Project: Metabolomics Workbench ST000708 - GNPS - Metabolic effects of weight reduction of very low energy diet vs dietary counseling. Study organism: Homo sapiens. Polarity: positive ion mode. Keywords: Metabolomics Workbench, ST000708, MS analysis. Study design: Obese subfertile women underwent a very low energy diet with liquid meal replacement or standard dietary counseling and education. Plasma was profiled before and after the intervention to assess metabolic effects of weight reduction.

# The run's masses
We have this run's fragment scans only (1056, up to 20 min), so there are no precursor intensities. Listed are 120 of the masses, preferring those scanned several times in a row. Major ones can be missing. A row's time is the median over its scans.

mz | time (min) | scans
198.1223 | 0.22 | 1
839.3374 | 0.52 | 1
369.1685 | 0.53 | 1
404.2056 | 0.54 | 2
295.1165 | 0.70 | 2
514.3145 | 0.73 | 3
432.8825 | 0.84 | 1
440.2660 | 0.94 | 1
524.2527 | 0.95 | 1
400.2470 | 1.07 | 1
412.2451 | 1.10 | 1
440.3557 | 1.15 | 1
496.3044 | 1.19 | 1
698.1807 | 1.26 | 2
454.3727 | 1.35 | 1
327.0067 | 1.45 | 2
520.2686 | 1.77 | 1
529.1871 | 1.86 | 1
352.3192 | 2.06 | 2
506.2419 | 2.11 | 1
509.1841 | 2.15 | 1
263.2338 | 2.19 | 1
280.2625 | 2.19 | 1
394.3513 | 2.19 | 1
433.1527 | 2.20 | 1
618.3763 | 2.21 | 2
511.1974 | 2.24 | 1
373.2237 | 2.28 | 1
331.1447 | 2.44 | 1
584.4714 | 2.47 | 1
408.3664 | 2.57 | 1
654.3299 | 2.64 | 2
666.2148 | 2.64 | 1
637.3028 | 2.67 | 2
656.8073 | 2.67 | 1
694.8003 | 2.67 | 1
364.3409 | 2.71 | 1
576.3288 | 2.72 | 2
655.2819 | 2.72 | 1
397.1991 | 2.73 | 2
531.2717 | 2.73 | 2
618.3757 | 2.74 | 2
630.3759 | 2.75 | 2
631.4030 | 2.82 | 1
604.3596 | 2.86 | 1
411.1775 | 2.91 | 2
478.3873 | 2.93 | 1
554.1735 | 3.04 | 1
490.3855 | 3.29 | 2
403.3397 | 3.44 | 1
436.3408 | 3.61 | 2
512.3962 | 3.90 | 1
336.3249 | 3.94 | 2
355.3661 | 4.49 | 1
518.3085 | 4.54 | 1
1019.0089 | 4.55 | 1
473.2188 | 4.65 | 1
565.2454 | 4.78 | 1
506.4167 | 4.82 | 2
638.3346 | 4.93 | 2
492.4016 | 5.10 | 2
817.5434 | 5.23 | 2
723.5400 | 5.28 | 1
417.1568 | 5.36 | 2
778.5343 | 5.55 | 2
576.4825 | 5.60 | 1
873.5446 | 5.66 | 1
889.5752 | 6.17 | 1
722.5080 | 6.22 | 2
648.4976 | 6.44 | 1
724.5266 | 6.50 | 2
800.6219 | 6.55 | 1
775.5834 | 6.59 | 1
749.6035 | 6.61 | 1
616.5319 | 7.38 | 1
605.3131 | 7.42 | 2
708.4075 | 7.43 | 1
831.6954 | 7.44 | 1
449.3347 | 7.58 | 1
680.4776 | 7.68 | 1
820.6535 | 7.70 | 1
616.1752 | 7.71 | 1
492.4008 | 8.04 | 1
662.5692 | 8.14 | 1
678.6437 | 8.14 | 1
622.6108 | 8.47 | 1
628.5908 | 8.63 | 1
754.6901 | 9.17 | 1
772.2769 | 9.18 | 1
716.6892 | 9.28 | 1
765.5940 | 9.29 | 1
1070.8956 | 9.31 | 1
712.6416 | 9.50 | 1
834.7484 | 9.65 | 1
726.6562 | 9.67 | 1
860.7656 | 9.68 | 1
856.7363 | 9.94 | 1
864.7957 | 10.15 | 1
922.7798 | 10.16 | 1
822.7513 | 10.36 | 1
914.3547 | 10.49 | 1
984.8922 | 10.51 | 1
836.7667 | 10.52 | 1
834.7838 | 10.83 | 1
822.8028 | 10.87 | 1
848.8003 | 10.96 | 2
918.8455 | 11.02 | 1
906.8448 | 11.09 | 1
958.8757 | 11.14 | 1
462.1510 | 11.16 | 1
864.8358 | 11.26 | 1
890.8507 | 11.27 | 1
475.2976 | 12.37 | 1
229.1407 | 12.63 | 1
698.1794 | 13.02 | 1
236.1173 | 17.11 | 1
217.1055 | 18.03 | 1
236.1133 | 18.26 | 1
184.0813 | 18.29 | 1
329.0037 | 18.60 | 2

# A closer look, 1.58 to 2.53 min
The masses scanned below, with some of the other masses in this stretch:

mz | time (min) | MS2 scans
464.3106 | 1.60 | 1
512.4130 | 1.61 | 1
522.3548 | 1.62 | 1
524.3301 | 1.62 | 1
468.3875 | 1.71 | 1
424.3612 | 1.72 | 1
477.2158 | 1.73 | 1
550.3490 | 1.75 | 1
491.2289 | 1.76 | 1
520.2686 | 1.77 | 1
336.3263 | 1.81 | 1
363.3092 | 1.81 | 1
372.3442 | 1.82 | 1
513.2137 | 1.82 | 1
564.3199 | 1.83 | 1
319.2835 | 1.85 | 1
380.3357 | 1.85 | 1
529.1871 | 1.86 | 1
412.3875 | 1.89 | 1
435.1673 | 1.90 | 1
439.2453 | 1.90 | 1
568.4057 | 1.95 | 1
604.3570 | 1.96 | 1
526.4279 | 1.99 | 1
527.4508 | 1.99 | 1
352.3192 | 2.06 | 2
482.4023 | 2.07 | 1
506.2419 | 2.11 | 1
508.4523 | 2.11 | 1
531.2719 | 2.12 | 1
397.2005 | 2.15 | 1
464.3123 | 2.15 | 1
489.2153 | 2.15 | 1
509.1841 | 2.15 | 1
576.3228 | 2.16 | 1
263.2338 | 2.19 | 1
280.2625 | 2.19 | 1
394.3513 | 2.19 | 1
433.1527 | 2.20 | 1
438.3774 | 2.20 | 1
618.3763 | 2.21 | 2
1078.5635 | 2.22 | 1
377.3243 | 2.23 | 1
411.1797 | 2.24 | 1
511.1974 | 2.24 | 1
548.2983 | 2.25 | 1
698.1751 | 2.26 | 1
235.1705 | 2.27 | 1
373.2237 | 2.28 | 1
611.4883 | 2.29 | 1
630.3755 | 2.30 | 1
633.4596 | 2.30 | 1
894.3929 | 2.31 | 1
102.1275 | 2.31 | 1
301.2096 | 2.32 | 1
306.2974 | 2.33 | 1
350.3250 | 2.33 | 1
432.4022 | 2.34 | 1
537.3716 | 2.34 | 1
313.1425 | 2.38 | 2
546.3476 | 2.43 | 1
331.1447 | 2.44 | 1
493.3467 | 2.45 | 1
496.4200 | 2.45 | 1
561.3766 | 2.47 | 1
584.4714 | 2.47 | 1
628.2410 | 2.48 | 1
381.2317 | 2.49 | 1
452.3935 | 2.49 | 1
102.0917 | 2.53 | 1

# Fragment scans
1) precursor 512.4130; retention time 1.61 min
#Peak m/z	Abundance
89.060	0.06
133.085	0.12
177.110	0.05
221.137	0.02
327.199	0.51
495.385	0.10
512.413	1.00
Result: Ion C26H58NO8+, likely [M+NH4]+ of C26H54O8; structure open.
Possible structures for C26H54O8 [M+NH4]+ (probability): Dodecylheptaglycol, CCCCCCCCCCCCOCCOCCOCCOCCOCCOCCOCCO, p=18% | CCCCCCCCCCC(C)OCCOCCOCCOCCOCCOCCOCCO (in silico), p=7% | CCCCCCCC(CCCC)OCCOCCOCCOCCOCCOCCOCCO, p=6% | something else, p=69%
Annotated peaks: 512.413 C26H58NO8+ (precursor) | 495.385 C26H55O8+ (loss of NH3) | 327.199 C14H31O8+ (loss of C12H27N) | 221.137 C10H21O5+ | 133.085 C6H13O3+

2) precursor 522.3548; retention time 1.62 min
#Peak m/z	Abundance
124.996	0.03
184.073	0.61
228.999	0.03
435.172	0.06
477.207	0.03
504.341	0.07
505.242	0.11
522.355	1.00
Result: Ion formula C26H53NO7P+; adduct and structure open. A better scan would help confirm this.
Annotated peaks: 522.355 C26H53NO7P+ (precursor) | 504.341 C26H51NO6P+ (loss of H2O) | 184.073 C5H15NO4P+

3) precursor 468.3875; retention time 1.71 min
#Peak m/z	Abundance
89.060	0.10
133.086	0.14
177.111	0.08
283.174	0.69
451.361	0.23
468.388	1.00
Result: Ion C24H54NO7+, likely [M+NH4]+ of C24H50O7; structure open. Class: Organooxygen compounds.
Possible structures for C24H50O7 [M+NH4]+ (probability): Hexaethylene glycol monododecyl ether, CCCCCCCCCCCCOCCOCCOCCOCCOCCOCCO, p=45% | CCCCCCCCCCC(C)OCCOCCOCCOCCOCCOCCO (in silico), p=4% | CCCCCCCC(CCCC)OCCOCCOCCOCCOCCOCCO, p=3% | something else, p=48%
Annotated peaks: 468.388 C24H54NO7+ (precursor) | 451.361 C24H51O7+ (loss of NH3) | 283.174 C12H27O7+ (loss of C12H27N)

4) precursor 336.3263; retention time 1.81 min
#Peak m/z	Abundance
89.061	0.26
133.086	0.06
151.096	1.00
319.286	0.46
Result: Best ion formula, uncertain: C22H42NO+. A better scan would help confirm this. Some main peaks are unassigned, so the spectrum may be mixed.

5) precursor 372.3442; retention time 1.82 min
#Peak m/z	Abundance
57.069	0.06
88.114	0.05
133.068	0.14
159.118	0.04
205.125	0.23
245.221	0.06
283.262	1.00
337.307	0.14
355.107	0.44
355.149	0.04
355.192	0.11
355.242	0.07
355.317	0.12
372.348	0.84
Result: Best ion formula, uncertain: C22H46NO3+. This spectrum alone may not be enough to confirm it.

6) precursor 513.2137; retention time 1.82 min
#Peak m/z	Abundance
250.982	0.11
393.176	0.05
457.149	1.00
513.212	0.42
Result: Candidate ion formulas, none certain: C19H38NaO14+, score 0.22. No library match.

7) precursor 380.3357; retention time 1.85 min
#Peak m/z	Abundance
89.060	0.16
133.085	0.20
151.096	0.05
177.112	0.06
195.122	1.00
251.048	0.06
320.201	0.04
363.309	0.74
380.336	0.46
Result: Likely 3,6,9,12-Tetraoxatetracosan-1-ol, CCCCCCCCCCCCOCCOCCOCCOCCO or a close isomer (C20H42O5, [M+NH4]+).
Annotated peaks: 380.336 C20H46NO5+ (precursor) | 363.309 C20H43O5+ (loss of NH3) | 195.122 C8H19O5+ (loss of C12H27N) | 151.096 C6H15O4+

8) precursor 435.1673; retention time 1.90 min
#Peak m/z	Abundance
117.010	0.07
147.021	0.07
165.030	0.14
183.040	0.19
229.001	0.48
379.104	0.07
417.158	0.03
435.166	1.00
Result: Ion C19H33O7P2+, likely [M+H]+ of C19H32O7P2; structure open.
Possible structures for C19H32O7P2 [M+H]+ (probability): CC(C)(C)c1ccc(OP2OCC(CO)(COP(O)O)CO2)c(C(C)(C)C)c1 (in silico), p=20% | something else, p=80%
Annotated peaks: 435.166 C19H33O7P2+ (precursor) | 417.158 C19H31O6P2+ (loss of H2O) | 229.001 C5H11O6P2+ | 165.030 C5H10O4P+ | 147.021 C5H8O3P+

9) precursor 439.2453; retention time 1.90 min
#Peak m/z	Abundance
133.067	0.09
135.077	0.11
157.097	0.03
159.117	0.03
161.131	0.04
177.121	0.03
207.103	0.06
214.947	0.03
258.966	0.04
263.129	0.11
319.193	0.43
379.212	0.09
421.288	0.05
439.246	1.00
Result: Small ions: 161.131 C12H17+, 159.117 C12H15+. Formula: undetermined. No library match.

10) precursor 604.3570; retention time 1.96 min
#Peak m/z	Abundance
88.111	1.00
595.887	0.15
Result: Best ion formula, uncertain: C28H56NNaO9P+. This ion alone may not settle the call.
Annotated peaks: 88.111 C5H14N+

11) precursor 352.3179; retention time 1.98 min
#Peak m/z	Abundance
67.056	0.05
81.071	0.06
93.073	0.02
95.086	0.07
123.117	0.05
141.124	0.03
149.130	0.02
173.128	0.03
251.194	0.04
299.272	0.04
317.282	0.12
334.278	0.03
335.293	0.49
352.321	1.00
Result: Mass differences fit H2O + NH3 to 317.282. Candidate ion formulas, none certain: C22H42NO2+, score 0.57. The first would be C22H41NO2 as [M+H]+. Under C22H42NO2+: peaks explained: 335.293 C22H39O2+, 317.282 C22H37O+, 299.272 C22H35+, 123.117 C9H15+, 95.086 C7H11+. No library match.

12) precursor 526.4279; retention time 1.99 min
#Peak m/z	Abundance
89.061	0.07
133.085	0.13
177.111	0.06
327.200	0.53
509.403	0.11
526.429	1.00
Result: Ion C27H60NO8+, likely [M+NH4]+ of C27H56O8; structure open.
Annotated peaks: 526.429 C27H60NO8+ (precursor) | 509.403 C27H57O8+ (loss of NH3) | 327.200 C14H31O8+ (loss of C13H29N)

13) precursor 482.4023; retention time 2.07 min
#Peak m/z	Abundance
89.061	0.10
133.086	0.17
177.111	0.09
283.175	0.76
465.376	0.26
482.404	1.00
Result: Ion C25H56NO7+, likely [M+NH4]+ of C25H52O7; structure open. Class: Organooxygen compounds.
Possible structures for C25H52O7 [M+NH4]+ (probability): CCCCCCCCCCCCCOCCOCCOCCOCCOCCOCCO, p=22% | CCCCCCCCCCCC(C)OCCOCCOCCOCCOCCOCCO (in silico), p=10% | something else, p=68%
Annotated peaks: 482.404 C25H56NO7+ (precursor) | 465.376 C25H53O7+ (loss of NH3) | 283.175 C12H27O7+ (loss of C13H29N)

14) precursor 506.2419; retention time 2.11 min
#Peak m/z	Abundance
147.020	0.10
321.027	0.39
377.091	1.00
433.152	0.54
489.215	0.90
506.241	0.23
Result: Ion C23H42NO7P2+, likely [M+NH4]+ of C23H38O7P2; structure open.
Possible structures for C23H38O7P2 [M+NH4]+ (probability): CC(C)(C)c1cc(C(C)(C)C)c(OP2OCC3(CO2)COP(=O)(O)OC3)c(C(C)(C)C)c1 (in silico), p=18% | something else, p=82%
Annotated peaks: 506.241 C23H42NO7P2+ (precursor) | 489.215 C23H39O7P2+ (loss of NH3) | 433.152 C19H31O7P2+ (loss of C4H11N) | 377.091 C15H23O7P2+ (loss of C8H19N) | 321.027 C11H15O7P2+ (loss of C12H27N) | 147.020 C5H8O3P+

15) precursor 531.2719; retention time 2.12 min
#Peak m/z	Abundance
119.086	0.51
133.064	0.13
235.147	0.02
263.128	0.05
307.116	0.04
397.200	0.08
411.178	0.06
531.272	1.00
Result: Best ion formula, uncertain: C33H39O6+. This ion alone may not settle the call.
Annotated peaks: 531.272 C33H39O6+ (precursor) | 411.178 C24H27O6+ (loss of C9H12) | 397.200 C24H29O5+ (loss of C9H10O) | 307.116 C16H19O6+ | 263.128 C15H19O4+ | 235.147 C18H19+ | 133.064 C9H9O+ | 119.086 C9H11+

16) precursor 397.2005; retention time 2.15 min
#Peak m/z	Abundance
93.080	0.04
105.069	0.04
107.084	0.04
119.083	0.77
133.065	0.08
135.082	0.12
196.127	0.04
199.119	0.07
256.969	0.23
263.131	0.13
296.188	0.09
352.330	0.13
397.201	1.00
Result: Best ion formula, uncertain: C24H29O5+. A better scan would help confirm this.

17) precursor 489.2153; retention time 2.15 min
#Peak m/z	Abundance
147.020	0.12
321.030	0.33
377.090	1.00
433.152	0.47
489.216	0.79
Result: Comes out with scan 14, and the two masses fit one molecule, C23H38O7P2, as [M+NH4]+ there and [M+H]+ here. That would make the ion C23H39O7P2+.
Annotated peaks: 489.216 C23H39O7P2+ (precursor) | 433.152 C19H31O7P2+ (loss of C4H8) | 377.090 C15H23O7P2+ (loss of C8H16) | 147.020 C5H8O3P+

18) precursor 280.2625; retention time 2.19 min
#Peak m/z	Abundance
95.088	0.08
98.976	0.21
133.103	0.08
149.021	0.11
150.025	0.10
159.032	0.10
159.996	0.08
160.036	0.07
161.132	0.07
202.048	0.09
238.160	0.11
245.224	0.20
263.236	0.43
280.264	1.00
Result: A weak lead: FA 18:2 amide, C18H33NO, [M+H]+.

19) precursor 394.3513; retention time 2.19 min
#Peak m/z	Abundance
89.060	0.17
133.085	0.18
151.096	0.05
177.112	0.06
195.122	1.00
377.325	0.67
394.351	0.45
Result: Ion C21H48NO5+, likely [M+NH4]+ of C21H44O5; structure open.
Possible structures for C21H44O5 [M+NH4]+ (probability): 2-[2-[2-(2-tridecoxyethoxy)ethoxy]ethoxy]ethanol, CCCCCCCCCCCCCOCCOCCOCCOCCO, p=26% | 2-[2-[2-[2-(11-methyldodecoxy)ethoxy]ethoxy]ethoxy]ethanol, CC(C)CCCCCCCCCCOCCOCCOCCOCCO, p=3% | something else, p=71%
Annotated peaks: 394.351 C21H48NO5+ (precursor) | 377.325 C21H45O5+ (loss of NH3) | 195.122 C8H19O5+ (loss of C13H29N) | 151.096 C6H15O4+

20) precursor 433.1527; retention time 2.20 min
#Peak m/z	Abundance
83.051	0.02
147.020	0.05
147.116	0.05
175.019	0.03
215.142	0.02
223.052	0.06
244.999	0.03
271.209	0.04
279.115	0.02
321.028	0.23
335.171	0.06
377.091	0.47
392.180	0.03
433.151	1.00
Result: Ion C24H27NaO4P+, likely [M+Na]+ of C24H27O4P; structure open. This ion alone may not settle the call.
Annotated peaks: 433.151 C24H27NaO4P+ (precursor) | 377.091 C20H19NaO4P+ (loss of C4H8) | 321.028 C16H11NaO4P+ (loss of C8H16) | 279.115 C22H15+ | 215.142 C15H19O+ | 147.116 C11H15+

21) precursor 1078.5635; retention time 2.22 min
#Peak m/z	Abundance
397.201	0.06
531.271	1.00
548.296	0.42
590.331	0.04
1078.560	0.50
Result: Best ion formula, uncertain: C66H80NO12+. This ion alone may not settle the call. Some main peaks are unassigned, so the spectrum may be mixed.

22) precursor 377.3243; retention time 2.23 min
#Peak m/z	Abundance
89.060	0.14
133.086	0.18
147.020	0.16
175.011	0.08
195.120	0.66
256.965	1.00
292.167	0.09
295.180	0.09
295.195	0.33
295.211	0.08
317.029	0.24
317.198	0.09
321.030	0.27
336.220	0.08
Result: Appears at about the same time as scan 19, and together they fit one molecule, C21H44O5, as [M+NH4]+ there and [M+H]+ here. That would make the ion C21H45O5+.

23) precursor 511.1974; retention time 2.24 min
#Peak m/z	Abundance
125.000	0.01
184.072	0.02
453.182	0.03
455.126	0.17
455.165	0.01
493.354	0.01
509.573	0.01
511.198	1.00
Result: Best ion formula, uncertain: C23H38NaO7P2+. This ion alone may not settle the call.

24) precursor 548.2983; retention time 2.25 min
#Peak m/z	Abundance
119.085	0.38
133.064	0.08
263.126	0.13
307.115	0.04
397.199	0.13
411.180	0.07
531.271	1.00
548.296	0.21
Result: Ion C33H42NO6+, likely [M+NH4]+ of C33H38O6; structure open.
Annotated peaks: 548.296 C33H42NO6+ (precursor) | 531.271 C33H39O6+ (loss of NH3) | 411.180 C24H27O6+ (loss of C9H15N) | 397.199 C24H29O5+ (loss of C9H13NO) | 307.115 C16H19O6+ | 263.126 C15H19O4+ | 133.064 C9H9O+ | 119.085 C9H11+

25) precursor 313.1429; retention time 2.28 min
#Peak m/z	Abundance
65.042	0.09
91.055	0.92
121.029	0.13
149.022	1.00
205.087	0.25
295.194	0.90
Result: Ion formula C19H21O4+; adduct and structure open. A better scan would help confirm this.

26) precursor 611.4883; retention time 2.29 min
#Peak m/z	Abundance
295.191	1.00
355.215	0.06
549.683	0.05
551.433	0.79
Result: Candidate ion formulas, none certain: C35H68N2O4P+, score 0.10. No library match.

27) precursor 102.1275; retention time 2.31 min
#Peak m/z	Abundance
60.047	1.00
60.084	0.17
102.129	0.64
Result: Best ion formula, uncertain: C6H16N+. Some main peaks are unassigned, so the spectrum may be mixed.

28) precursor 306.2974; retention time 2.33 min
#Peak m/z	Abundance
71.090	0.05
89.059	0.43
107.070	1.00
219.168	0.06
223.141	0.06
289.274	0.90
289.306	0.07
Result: Ion C17H40NO3+, likely [M+NH4]+ of C17H36O3; structure open.
Possible structures for C17H36O3 [M+NH4]+ (probability): 2-(2-tridecoxyethoxy)ethanol, CCCCCCCCCCCCCOCCOCCO, p=44% | 2-[2-(11-methyldodecoxy)ethoxy]ethanol, CC(C)CCCCCCCCCCOCCOCCO, p=3% | something else, p=53%
Annotated peaks: 289.274 C17H37O3+ (loss of NH3) | 107.070 C4H11O3+ (loss of C13H29N)

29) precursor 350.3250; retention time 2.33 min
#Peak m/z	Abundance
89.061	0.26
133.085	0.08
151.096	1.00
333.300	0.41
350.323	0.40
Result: Tentatively 2-[2-(2-tridecoxyethoxy)ethoxy]ethanol, CCCCCCCCCCCCCOCCOCCOCCO or a related isomer (C19H40O4, [M+NH4]+).
Annotated peaks: 350.323 C19H44NO4+ (precursor) | 333.300 C19H41O4+ (loss of NH3) | 151.096 C6H15O4+ (loss of C13H29N)

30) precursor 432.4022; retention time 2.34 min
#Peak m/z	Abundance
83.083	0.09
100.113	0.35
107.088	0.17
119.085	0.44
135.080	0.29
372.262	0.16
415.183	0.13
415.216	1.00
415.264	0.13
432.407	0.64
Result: Small ions: 119.085 C9H11+, 100.113 C6H14N+. Formula: undetermined. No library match.

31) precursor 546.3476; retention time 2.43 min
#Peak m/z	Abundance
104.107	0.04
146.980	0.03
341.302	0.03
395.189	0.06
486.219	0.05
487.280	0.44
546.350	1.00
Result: Likely the lipid LPC 18:0 (C26H54NO7P, [M+Na]+).
Annotated peaks: 546.350 C26H54NNaO7P+ (precursor) | 487.280 C23H45NaO7P+ (loss of C3H9N) | 341.302 C21H41O3+ | 146.980 C2H5NaO4P+ | 104.107 C5H14NO+

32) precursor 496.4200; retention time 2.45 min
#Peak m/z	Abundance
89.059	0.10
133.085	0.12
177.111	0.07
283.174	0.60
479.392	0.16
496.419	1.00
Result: Ion C26H58NO7+, likely [M+NH4]+ of C26H54O7; structure open. Class: Organooxygen compounds.
Annotated peaks: 496.419 C26H58NO7+ (precursor) | 479.392 C26H55O7+ (loss of NH3) | 283.174 C12H27O7+

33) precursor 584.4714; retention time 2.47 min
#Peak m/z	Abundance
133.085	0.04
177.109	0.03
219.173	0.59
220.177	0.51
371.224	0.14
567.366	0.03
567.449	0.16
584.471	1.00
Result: Best ion formula, uncertain: C30H66NO9+. A better scan would help confirm this.

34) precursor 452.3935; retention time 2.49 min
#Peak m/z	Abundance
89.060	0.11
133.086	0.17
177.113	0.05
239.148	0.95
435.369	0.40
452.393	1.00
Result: Ion C24H54NO6+, likely [M+NH4]+ of C24H50O6; structure open.
Possible structures for C24H50O6 [M+NH4]+ (probability): CCCCCCCCCCCCCCOCCOCCOCCOCCOCCO, p=43% | CCCCCCCCCCCCC(C)OCCOCCOCCOCCOCCO (in silico), p=5% | something else, p=52%
Annotated peaks: 452.393 C24H54NO6+ (precursor) | 435.369 C24H51O6+ (loss of NH3) | 239.148 C10H23O6+

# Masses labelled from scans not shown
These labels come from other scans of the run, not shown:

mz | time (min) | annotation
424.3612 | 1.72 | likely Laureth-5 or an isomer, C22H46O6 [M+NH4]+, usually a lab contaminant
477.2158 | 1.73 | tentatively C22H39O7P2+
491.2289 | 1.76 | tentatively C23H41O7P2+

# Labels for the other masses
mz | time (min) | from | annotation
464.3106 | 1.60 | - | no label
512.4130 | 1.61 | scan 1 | probably C26H54O8 [M+NH4]+
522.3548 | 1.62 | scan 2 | probably C26H53NO7P+
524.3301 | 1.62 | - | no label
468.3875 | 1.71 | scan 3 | probably C24H50O7 [M+NH4]+
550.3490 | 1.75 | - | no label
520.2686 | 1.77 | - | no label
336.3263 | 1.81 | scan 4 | tentatively C22H42NO+ (the spectrum may be mixed)
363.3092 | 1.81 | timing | probably [M+H]+ of the molecule that gives 380.3357 (likely 3,6,9,12-Tetraoxatetracosan-1-ol or an isomer), usually a lab contaminant
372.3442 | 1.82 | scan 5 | tentatively C22H46NO3+
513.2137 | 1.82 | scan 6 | no label
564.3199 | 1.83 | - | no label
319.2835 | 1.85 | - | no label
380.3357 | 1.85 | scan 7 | likely 3,6,9,12-Tetraoxatetracosan-1-ol or an isomer, C20H42O5 [M+NH4]+, usually a lab contaminant
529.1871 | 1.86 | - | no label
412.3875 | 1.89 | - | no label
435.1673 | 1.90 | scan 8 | probably C19H32O7P2 [M+H]+
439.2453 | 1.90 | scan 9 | no label
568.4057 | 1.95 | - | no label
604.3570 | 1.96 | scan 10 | tentatively C28H56NNaO9P+
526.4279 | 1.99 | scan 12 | probably C27H56O8 [M+NH4]+, in a PEG-type series, so probably a contaminant
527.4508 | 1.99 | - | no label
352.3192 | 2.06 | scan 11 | no label
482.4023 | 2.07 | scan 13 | probably C25H52O7 [M+NH4]+, in a PEG-type series, so probably a contaminant
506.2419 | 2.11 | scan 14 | probably C23H38O7P2 [M+NH4]+
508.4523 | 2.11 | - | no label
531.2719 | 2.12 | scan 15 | tentatively C33H39O6+
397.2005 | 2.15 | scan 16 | tentatively C24H29O5+
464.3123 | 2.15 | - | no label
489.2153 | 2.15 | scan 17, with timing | probably [M+H]+ of the molecule that gives 506.2419 (C23H38O7P2)
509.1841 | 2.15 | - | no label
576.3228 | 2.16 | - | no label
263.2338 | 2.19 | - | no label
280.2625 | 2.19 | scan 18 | tentatively FA 18:2 amide, C18H33NO [M+H]+
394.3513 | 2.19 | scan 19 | probably C21H44O5 [M+NH4]+, in a PEG-type series, so probably a contaminant
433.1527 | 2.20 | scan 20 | probably C24H27O4P [M+Na]+
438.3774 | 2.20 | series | probably a PEG-type polymer or detergent, one of a series 44.026 Da apart in neutral mass
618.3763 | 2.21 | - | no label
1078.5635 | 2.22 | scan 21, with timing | probably [2M+NH4]+ of the molecule that gives 548.2983 (C33H38O6)
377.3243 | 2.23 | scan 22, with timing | probably [M+H]+ of the molecule that gives 394.3513 (C21H44O5), in a PEG-type series, so probably a contaminant
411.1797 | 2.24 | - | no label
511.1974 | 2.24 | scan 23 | tentatively C23H38NaO7P2+
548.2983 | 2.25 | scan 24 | probably C33H38O6 [M+NH4]+
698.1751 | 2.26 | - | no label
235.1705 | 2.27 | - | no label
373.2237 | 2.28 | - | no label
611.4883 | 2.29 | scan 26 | no label
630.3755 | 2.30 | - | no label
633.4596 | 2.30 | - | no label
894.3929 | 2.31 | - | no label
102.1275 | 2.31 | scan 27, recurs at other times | tentatively C6H16N+ (the spectrum may be mixed) (perhaps background, or a peak's tail)
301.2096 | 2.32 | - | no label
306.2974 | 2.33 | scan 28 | probably C17H36O3 [M+NH4]+, in a PEG-type series, so probably a contaminant
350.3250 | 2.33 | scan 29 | tentatively 2-[2-(2-tridecoxyethoxy)ethoxy]ethanol or an isomer, C19H40O4 [M+NH4]+, usually a lab contaminant
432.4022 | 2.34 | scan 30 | no label
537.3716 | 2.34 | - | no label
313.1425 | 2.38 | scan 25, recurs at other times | probably C19H21O4+ (perhaps background, or a peak's tail)
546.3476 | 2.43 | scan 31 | likely LPC 18:0, C26H54NO7P [M+Na]+
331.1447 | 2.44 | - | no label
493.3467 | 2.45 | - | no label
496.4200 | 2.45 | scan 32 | probably C26H54O7 [M+NH4]+
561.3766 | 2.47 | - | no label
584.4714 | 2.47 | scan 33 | tentatively C30H66NO9+
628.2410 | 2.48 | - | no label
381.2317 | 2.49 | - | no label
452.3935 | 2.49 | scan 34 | probably C24H50O6 [M+NH4]+
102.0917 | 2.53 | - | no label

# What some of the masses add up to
- At 1.85 min, 2 masses probably come from one molecule, likely 3,6,9,12-Tetraoxatetracosan-1-ol or an isomer (C20H42O5), usually a lab contaminant: 380.3357 [M+NH4]+ and 363.3092 [M+H]+.
- At 2.11 min, 2 masses probably come from one molecule, C23H38O7P2: 506.2419 [M+NH4]+ and 489.2153 [M+H]+.
- At 2.19 min, 2 masses probably come from one molecule, C21H44O5, in a PEG-type series, so probably a contaminant: 394.3513 [M+NH4]+ and 377.3243 [M+H]+.
- At 2.25 min, 2 masses probably come from one molecule, C33H38O6: 548.2983 [M+NH4]+ and 1078.5635 [2M+NH4]+.